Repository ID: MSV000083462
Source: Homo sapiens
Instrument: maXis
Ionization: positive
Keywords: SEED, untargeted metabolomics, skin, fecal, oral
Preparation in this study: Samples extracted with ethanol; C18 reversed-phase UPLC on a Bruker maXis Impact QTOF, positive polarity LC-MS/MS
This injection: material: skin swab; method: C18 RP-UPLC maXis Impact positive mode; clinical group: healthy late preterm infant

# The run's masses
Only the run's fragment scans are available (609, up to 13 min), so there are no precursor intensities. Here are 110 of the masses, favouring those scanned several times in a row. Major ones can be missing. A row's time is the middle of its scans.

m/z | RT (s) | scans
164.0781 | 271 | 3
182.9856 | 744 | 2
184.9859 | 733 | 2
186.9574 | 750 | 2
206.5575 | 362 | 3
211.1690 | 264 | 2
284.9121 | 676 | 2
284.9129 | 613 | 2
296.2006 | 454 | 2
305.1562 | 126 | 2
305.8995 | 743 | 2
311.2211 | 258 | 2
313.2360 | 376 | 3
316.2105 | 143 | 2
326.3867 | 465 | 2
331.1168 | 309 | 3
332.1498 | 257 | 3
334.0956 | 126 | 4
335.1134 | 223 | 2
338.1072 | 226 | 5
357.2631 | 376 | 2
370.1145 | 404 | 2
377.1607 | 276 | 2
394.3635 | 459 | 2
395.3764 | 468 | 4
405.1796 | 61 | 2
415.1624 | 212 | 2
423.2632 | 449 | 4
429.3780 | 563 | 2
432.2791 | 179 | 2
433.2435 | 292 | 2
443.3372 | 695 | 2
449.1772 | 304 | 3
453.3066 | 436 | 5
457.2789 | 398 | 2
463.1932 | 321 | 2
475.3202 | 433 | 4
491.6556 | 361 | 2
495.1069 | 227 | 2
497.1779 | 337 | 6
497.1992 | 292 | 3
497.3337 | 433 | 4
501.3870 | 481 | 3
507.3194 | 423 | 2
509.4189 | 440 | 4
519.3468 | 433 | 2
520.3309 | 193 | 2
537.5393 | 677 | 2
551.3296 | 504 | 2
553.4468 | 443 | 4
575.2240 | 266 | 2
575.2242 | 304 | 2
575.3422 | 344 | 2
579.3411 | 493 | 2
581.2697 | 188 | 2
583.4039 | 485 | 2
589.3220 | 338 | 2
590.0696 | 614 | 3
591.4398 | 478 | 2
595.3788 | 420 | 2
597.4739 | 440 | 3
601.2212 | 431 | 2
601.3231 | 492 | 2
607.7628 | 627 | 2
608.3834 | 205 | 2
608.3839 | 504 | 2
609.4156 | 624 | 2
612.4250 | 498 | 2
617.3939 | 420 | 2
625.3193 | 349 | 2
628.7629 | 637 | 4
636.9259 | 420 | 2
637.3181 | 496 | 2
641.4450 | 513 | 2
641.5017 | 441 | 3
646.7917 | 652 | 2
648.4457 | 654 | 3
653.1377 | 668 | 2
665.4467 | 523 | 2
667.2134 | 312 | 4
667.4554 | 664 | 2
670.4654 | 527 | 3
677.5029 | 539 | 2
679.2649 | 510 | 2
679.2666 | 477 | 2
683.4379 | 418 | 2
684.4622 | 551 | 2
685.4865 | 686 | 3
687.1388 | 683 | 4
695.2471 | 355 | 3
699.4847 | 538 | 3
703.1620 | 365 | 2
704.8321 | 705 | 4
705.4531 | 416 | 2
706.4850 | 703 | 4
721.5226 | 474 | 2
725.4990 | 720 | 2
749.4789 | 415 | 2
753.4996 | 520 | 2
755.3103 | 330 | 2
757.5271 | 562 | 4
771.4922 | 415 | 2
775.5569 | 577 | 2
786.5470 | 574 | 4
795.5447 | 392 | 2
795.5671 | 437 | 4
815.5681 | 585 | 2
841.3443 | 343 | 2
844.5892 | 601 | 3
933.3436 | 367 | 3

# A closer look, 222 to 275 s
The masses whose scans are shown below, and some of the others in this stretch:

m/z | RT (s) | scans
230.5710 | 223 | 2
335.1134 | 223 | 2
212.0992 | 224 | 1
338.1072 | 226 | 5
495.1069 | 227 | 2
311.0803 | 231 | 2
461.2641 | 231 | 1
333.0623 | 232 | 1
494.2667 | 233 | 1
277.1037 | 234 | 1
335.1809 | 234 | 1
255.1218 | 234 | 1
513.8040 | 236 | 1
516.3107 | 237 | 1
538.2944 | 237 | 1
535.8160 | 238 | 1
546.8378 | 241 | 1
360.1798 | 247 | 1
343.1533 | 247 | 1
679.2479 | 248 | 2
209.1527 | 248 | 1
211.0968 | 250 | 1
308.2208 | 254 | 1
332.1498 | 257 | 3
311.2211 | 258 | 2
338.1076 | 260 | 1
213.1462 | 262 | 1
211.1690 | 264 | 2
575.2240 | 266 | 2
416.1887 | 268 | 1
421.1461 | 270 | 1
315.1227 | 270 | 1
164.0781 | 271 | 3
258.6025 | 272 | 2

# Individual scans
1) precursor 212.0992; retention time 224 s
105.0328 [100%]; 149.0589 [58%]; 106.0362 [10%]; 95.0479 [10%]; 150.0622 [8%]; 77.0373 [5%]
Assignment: Tentatively 2-(2-Hydroxyethoxy)ethyl benzoate, O=C(OCCOCCO)c1ccccc1 (C11H14O4, [M+H]+). Class: Benzene and substituted derivatives. What was isolated is the M+1 isotope of that ion.

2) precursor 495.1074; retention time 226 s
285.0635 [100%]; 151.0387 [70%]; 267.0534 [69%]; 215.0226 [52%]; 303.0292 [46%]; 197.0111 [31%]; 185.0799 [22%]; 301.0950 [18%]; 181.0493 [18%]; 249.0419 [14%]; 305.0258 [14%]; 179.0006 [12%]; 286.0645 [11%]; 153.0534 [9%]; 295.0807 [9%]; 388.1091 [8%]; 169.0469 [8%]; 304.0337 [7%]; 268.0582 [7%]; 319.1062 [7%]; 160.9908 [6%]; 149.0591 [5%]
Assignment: Tentative formulas, best first: C21H23N2O10S+ 0.24.

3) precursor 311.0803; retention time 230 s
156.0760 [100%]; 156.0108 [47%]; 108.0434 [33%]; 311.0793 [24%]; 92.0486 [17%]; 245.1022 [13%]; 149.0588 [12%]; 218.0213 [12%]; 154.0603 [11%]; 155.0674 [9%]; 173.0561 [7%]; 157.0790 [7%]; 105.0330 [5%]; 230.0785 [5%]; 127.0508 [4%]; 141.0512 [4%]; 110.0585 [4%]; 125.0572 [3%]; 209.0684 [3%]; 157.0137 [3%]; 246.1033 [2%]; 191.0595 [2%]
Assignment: [M+H]+ of C12H14N4O4S, probably Sulfadimethoxine, COc1cc(NS(=O)(=O)c2ccc(N)cc2)nc(OC)n1. Class: Benzene and substituted derivatives.
Candidates for C12H14N4O4S [M+H]+, with the chance of each:
  Sulfadimethoxine, COc1cc(NS(=O)(=O)c2ccc(N)cc2)nc(OC)n1: 0.78
  sulphamoprine, COc1cc(OC)nc(NS(=O)(=O)c2ccc(N)cc2)n1: 0.09
  Sulfadoxine, COc1ncnc(NS(=O)(=O)c2ccc(N)cc2)c1OC: 0.05
  other: 0.08
Annotated peaks:
  m/z 92.0486 C6H6N+ (piece *c1ccc(N)cc1)
  m/z 105.0330 C7H5O+
  m/z 127.0508 C5H7N2O2+
  m/z 154.0603 C6H8N3O2+ (piece *Nc1cc(OC)nc(OC)n1)
  m/z 156.0108 C6H6NO2S+ (piece *S(=O)(=O)c1ccc(N)cc1)
  m/z 156.0760 C6H10N3O2+ (piece *Nc1cc(OC)nc(OC)n1)
  m/z 173.0561 C6H9N2O4+
  m/z 245.1022 C12H13N4O2+
  m/z 311.0793 C12H15N4O4S+ (precursor)

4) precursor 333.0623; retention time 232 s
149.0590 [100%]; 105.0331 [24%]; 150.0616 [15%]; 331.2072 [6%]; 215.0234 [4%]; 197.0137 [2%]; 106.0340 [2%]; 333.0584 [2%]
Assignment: Elutes with scan 3, and together they fit one molecule, C12H14N4O4S, as [M+H]+ there and [M+Na]+ here. [M+Na]+ of C12H14N4O4S, probably Sulfadimethoxine, COc1cc(NS(=O)(=O)c2ccc(N)cc2)nc(OC)n1. Another ion of the same compound would help confirm this.

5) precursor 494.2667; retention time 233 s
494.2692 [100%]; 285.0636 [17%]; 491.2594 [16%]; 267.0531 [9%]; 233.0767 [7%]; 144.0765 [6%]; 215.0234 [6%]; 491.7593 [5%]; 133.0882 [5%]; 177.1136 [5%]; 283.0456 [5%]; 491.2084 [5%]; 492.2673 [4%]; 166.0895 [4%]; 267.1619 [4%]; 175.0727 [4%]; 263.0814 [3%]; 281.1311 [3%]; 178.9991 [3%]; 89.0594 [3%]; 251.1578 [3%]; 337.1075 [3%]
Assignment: Tentative composition C24H41NNaO8+. Another ion of the same compound would help confirm this.
Annotated peaks:
  m/z 89.0594 C4H9O2+
  m/z 175.0727 C9H12NaO2+
  m/z 177.1136 C8H17O4+
  m/z 233.0767 C11H14NaO4+
  m/z 283.0456 C10H12NaO8+
  m/z 285.0636 C12H13O8+

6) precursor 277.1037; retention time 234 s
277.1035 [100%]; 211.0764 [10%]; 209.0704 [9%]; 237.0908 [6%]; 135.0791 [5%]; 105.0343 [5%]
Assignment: Tentative composition C13H18NaO5+. This scan alone may not settle the call.

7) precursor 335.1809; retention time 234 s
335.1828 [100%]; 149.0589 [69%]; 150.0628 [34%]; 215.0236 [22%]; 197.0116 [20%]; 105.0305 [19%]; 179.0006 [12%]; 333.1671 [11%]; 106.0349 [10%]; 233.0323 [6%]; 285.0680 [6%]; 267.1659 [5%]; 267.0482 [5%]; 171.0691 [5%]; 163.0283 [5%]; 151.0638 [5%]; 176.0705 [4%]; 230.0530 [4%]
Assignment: Tentative composition C17H28NaO5+. Another ion of the same compound would help confirm this.

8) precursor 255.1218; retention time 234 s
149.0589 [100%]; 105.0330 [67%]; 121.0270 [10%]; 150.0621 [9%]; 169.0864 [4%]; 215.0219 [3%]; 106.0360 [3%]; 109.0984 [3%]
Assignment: [M+H]+ of C13H18O5, probably 2-[2-(2-hydroxyethoxy)ethoxy]ethyl benzoate, O=C(OCCOCCOCCO)c1ccccc1. Class: Benzene and substituted derivatives.
Candidates for C13H18O5 [M+H]+, with the chance of each:
  2-[2-(2-hydroxyethoxy)ethoxy]ethyl benzoate, O=C(OCCOCCOCCO)c1ccccc1: 0.79
  other: 0.21
Annotated peaks:
  m/z 105.0330 C7H5O+ benzoyl
  m/z 121.0270 C7H5O2+ (piece *OC(=O)c1ccccc1)
  m/z 149.0589 C9H9O2+ (piece *CCOC(=O)c1ccccc1)
  m/z 169.0864 C9H13O3+

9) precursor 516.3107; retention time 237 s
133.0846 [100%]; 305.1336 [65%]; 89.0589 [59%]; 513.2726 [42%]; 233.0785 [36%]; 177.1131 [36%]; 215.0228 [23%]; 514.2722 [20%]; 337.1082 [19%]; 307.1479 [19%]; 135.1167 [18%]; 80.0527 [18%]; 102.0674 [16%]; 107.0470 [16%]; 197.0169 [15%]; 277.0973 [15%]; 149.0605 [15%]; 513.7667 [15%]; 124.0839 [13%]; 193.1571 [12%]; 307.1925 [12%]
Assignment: Tentative composition C26H46NO9+. This scan alone may not settle the call.
Annotated peaks:
  m/z 89.0589 C4H9O2+
  m/z 133.0846 C6H13O3+
  m/z 135.1167 C10H15+
  m/z 149.0605 C9H9O2+
  m/z 177.1131 C8H17O4+
  m/z 193.1571 C13H21O+
  m/z 233.0785 C13H13O4+
  m/z 307.1925 C18H27O4+

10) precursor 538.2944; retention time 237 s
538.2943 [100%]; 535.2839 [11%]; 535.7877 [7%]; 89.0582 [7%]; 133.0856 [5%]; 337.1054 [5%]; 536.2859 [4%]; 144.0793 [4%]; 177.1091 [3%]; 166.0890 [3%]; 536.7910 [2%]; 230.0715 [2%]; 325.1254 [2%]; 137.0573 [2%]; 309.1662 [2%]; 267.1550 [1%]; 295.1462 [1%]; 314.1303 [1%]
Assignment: Tentative composition C26H45NNaO9+. Another ion of the same compound would help confirm this.

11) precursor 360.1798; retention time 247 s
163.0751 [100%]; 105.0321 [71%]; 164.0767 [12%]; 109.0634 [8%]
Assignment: Tentatively Di(propylene glycol) dibenzoate, CC(COCC(C)OC(=O)c1ccccc1)OC(=O)c1ccccc1 (C20H22O5, [M+NH4]+). Class: Benzene and substituted derivatives.
Candidates for C20H22O5 [M+NH4]+, with the chance of each:
  Di(propylene glycol) dibenzoate, CC(COCC(C)OC(=O)c1ccccc1)OC(=O)c1ccccc1: 0.63
  2-(2-benzoyloxypropoxy)propyl benzoate, CC(COC(=O)c1ccccc1)OCC(C)OC(=O)c1ccccc1: 0.14
  2-(1-benzoyloxypropan-2-yloxy)propyl benzoate, CC(COC(=O)c1ccccc1)OC(C)COC(=O)c1ccccc1: 0.06
  3-(3-benzoyloxypropoxy)propyl benzoate, O=C(OCCCOCCCOC(=O)c1ccccc1)c1ccccc1: 0.04
  other: 0.13
Annotated peaks:
  m/z 105.0321 C7H5O+
  m/z 109.0634 C7H9O+
  m/z 163.0751 C10H11O2+

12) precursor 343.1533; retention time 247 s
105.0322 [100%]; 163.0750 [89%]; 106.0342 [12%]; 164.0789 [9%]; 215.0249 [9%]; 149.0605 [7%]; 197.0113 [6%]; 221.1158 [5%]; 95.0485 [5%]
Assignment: Tentatively Di(propylene glycol) dibenzoate, CC(COCC(C)OC(=O)c1ccccc1)OC(=O)c1ccccc1 (C20H22O5, [M+H]+). Class: Benzene and substituted derivatives.
Candidates for C20H22O5 [M+H]+, with the chance of each:
  Di(propylene glycol) dibenzoate, CC(COCC(C)OC(=O)c1ccccc1)OC(=O)c1ccccc1: 0.60
  2-(2-benzoyloxypropoxy)propyl benzoate, CC(COC(=O)c1ccccc1)OCC(C)OC(=O)c1ccccc1: 0.11
  3-(3-benzoyloxypropoxy)propyl benzoate, O=C(OCCCOCCCOC(=O)c1ccccc1)c1ccccc1: 0.10
  2-(1-benzoyloxypropan-2-yloxy)propyl benzoate, CC(COC(=O)c1ccccc1)OC(C)COC(=O)c1ccccc1: 0.09
  other: 0.10
Annotated peaks:
  m/z 95.0485 C6H7O+
  m/z 105.0322 C7H5O+
  m/z 149.0605 C9H9O2+
  m/z 163.0750 C10H11O2+
  m/z 221.1158 C13H17O3+

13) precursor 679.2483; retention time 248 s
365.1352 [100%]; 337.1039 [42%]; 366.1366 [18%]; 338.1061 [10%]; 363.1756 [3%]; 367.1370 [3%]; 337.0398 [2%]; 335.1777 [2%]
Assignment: Tentative formulas, best first: C29H43O18+ 0.25.

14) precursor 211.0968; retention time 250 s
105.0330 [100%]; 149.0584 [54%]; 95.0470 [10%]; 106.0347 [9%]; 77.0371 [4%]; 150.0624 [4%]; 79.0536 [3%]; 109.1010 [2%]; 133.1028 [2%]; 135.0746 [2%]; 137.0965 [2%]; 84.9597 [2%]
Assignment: [M+H]+ of C11H14O4, probably 2-(2-Hydroxyethoxy)ethyl benzoate, O=C(OCCOCCO)c1ccccc1. Class: Benzene and substituted derivatives.
Candidates for C11H14O4 [M+H]+, with the chance of each:
  2-(2-Hydroxyethoxy)ethyl benzoate, O=C(OCCOCCO)c1ccccc1: 0.75
  other: 0.25
Annotated peaks:
  m/z 105.0330 C7H5O+ benzoyl
  m/z 149.0584 C9H9O2+ (piece *CCOC(=O)c1ccccc1)

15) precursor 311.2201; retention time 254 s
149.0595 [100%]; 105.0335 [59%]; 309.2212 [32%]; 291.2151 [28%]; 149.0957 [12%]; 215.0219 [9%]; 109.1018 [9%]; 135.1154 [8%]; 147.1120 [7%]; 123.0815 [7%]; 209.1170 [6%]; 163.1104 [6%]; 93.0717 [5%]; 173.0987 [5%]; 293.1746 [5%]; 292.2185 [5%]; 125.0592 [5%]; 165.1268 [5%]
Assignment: Tentative composition C18H31O4+. This scan alone may not settle the call.
Annotated peaks:
  m/z 93.0717 C7H9+
  m/z 105.0335 C7H5O+
  m/z 109.1018 C8H13+
  m/z 123.0815 C8H11O+
  m/z 125.0592 C7H9O2+
  m/z 135.1154 C10H15+
  m/z 149.0595 C9H9O2+
  m/z 149.0957 C10H13O+
  m/z 163.1104 C11H15O+
  m/z 165.1268 C11H17O+
  m/z 209.1170 C12H17O3+

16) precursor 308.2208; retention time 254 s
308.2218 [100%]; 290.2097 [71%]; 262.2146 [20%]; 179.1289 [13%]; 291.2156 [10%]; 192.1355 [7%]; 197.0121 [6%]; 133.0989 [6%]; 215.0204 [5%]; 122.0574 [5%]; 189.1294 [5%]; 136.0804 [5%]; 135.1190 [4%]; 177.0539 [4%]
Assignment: C18H30NO3+; most likely C18H29NO3 as [M+H]+. No structure assigned. This scan alone may not settle the call.
Annotated peaks:
  m/z 189.1294 C13H17O+
  m/z 262.2146 C17H28NO+
  m/z 290.2097 C18H28NO2+
  m/z 308.2218 C18H30NO3+ (precursor)

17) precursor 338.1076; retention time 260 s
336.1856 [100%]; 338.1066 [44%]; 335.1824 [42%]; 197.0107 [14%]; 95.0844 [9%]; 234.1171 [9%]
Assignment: Tentative composition C18H18NaO5+. What was isolated is the M+1 isotope of that ion.

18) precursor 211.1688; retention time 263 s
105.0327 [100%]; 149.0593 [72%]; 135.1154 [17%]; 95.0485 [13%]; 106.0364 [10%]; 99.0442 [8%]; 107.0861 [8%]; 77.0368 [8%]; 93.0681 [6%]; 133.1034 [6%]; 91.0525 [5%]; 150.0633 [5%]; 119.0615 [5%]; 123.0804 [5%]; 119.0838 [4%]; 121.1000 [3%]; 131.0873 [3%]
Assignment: Composition C13H23O2+; not identified further.

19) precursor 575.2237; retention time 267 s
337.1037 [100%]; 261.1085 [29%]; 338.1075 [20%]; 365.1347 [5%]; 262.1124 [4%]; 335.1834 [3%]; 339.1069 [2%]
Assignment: Tentative composition C31H36NaO9+.
Annotated peaks:
  m/z 261.1085 C13H18NaO4+

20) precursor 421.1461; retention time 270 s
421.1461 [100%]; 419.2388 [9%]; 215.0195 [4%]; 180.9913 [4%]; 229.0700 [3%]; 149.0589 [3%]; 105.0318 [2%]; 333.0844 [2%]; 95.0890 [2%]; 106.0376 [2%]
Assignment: Tentative composition C19H26NaO9+. This scan alone may not settle the call.
Annotated peaks:
  m/z 215.0195 C8H7O7+
  m/z 421.1461 C19H26NaO9+ (precursor)

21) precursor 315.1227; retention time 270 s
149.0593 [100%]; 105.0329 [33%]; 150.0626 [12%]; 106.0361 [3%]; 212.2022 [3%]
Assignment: Tentatively Diethylene glycol dibenzoate, O=C(OCCOCCOC(=O)c1ccccc1)c1ccccc1 (C18H18O5, [M+H]+).
Candidates for C18H18O5 [M+H]+, with the chance of each:
  Diethylene glycol dibenzoate, O=C(OCCOCCOC(=O)c1ccccc1)c1ccccc1: 0.56
  other: 0.44
Annotated peaks:
  m/z 105.0329 C7H5O+
  m/z 149.0593 C9H9O2+

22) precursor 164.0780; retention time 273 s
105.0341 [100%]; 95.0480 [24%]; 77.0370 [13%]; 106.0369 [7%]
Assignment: Composition C10H11O2+; not identified further. What was isolated is the M+1 isotope of that ion.

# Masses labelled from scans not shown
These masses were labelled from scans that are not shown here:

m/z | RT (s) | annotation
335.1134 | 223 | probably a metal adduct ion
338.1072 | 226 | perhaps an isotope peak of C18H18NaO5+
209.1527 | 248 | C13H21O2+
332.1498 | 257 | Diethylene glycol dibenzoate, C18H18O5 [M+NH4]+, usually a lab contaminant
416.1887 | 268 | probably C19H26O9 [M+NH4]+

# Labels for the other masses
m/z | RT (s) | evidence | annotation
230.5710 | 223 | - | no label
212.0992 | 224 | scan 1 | perhaps an isotope peak of C11H15O4+
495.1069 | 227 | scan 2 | no label
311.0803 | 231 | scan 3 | likely Sulfadimethoxine, C12H14N4O4S [M+H]+, often an added standard
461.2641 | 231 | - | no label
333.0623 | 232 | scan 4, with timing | probably [M+Na]+ of the molecule that gives 311.0803 (likely Sulfadimethoxine), often an added standard
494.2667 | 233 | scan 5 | tentatively C24H41NNaO8+
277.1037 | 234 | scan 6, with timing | probably [M+Na]+ of the molecule that gives 255.1218 (likely 2-[2-(2-hydroxyethoxy)ethoxy]ethyl benzoate), usually a lab contaminant
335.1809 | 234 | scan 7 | tentatively C17H28NaO5+
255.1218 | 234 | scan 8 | likely 2-[2-(2-hydroxyethoxy)ethoxy]ethyl benzoate, C13H18O5 [M+H]+, usually a lab contaminant
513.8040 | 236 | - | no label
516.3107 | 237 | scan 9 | tentatively C26H46NO9+
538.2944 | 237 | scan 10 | tentatively C26H45NNaO9+
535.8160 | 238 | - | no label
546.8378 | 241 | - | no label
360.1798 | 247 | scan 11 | tentatively Di(propylene glycol) dibenzoate, C20H22O5 [M+NH4]+, usually a lab contaminant
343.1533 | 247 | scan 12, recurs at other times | tentatively Di(propylene glycol) dibenzoate, C20H22O5 [M+H]+, usually a lab contaminant (perhaps background, or a peak's tail)
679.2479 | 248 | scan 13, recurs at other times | no label (perhaps background, or a peak's tail)
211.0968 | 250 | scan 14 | likely 2-(2-Hydroxyethoxy)ethyl benzoate, C11H14O4 [M+H]+, usually a lab contaminant
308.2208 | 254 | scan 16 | probably C18H29NO3 [M+H]+
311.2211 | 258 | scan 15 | tentatively C18H31O4+
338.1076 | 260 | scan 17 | perhaps an isotope peak of C18H18NaO5+
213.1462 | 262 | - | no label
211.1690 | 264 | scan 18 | probably C13H23O2+
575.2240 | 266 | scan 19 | tentatively C31H36NaO9+
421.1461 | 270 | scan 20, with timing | probably [M+Na]+ of the molecule that gives 416.1887 (C19H26O9)
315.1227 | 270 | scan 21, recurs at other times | tentatively Diethylene glycol dibenzoate, C18H18O5 [M+H]+, usually a lab contaminant (perhaps background, or a peak's tail)
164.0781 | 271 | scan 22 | perhaps an isotope peak of C10H11O2+
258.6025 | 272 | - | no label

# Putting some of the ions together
- At 231 s, 2 masses probably come from one molecule, likely Sulfadimethoxine (C12H14N4O4S), often an added standard: 311.0803 [M+H]+ and 333.0623 [M+Na]+.
- At 234 s, 2 masses probably come from one molecule, likely 2-[2-(2-hydroxyethoxy)ethoxy]ethyl benzoate (C13H18O5), usually a lab contaminant: 255.1218 [M+H]+ and 277.1037 [M+Na]+.
- At 268 s, 2 masses probably come from one molecule, C19H26O9: 416.1887 [M+NH4]+ and 421.1461 [M+Na]+.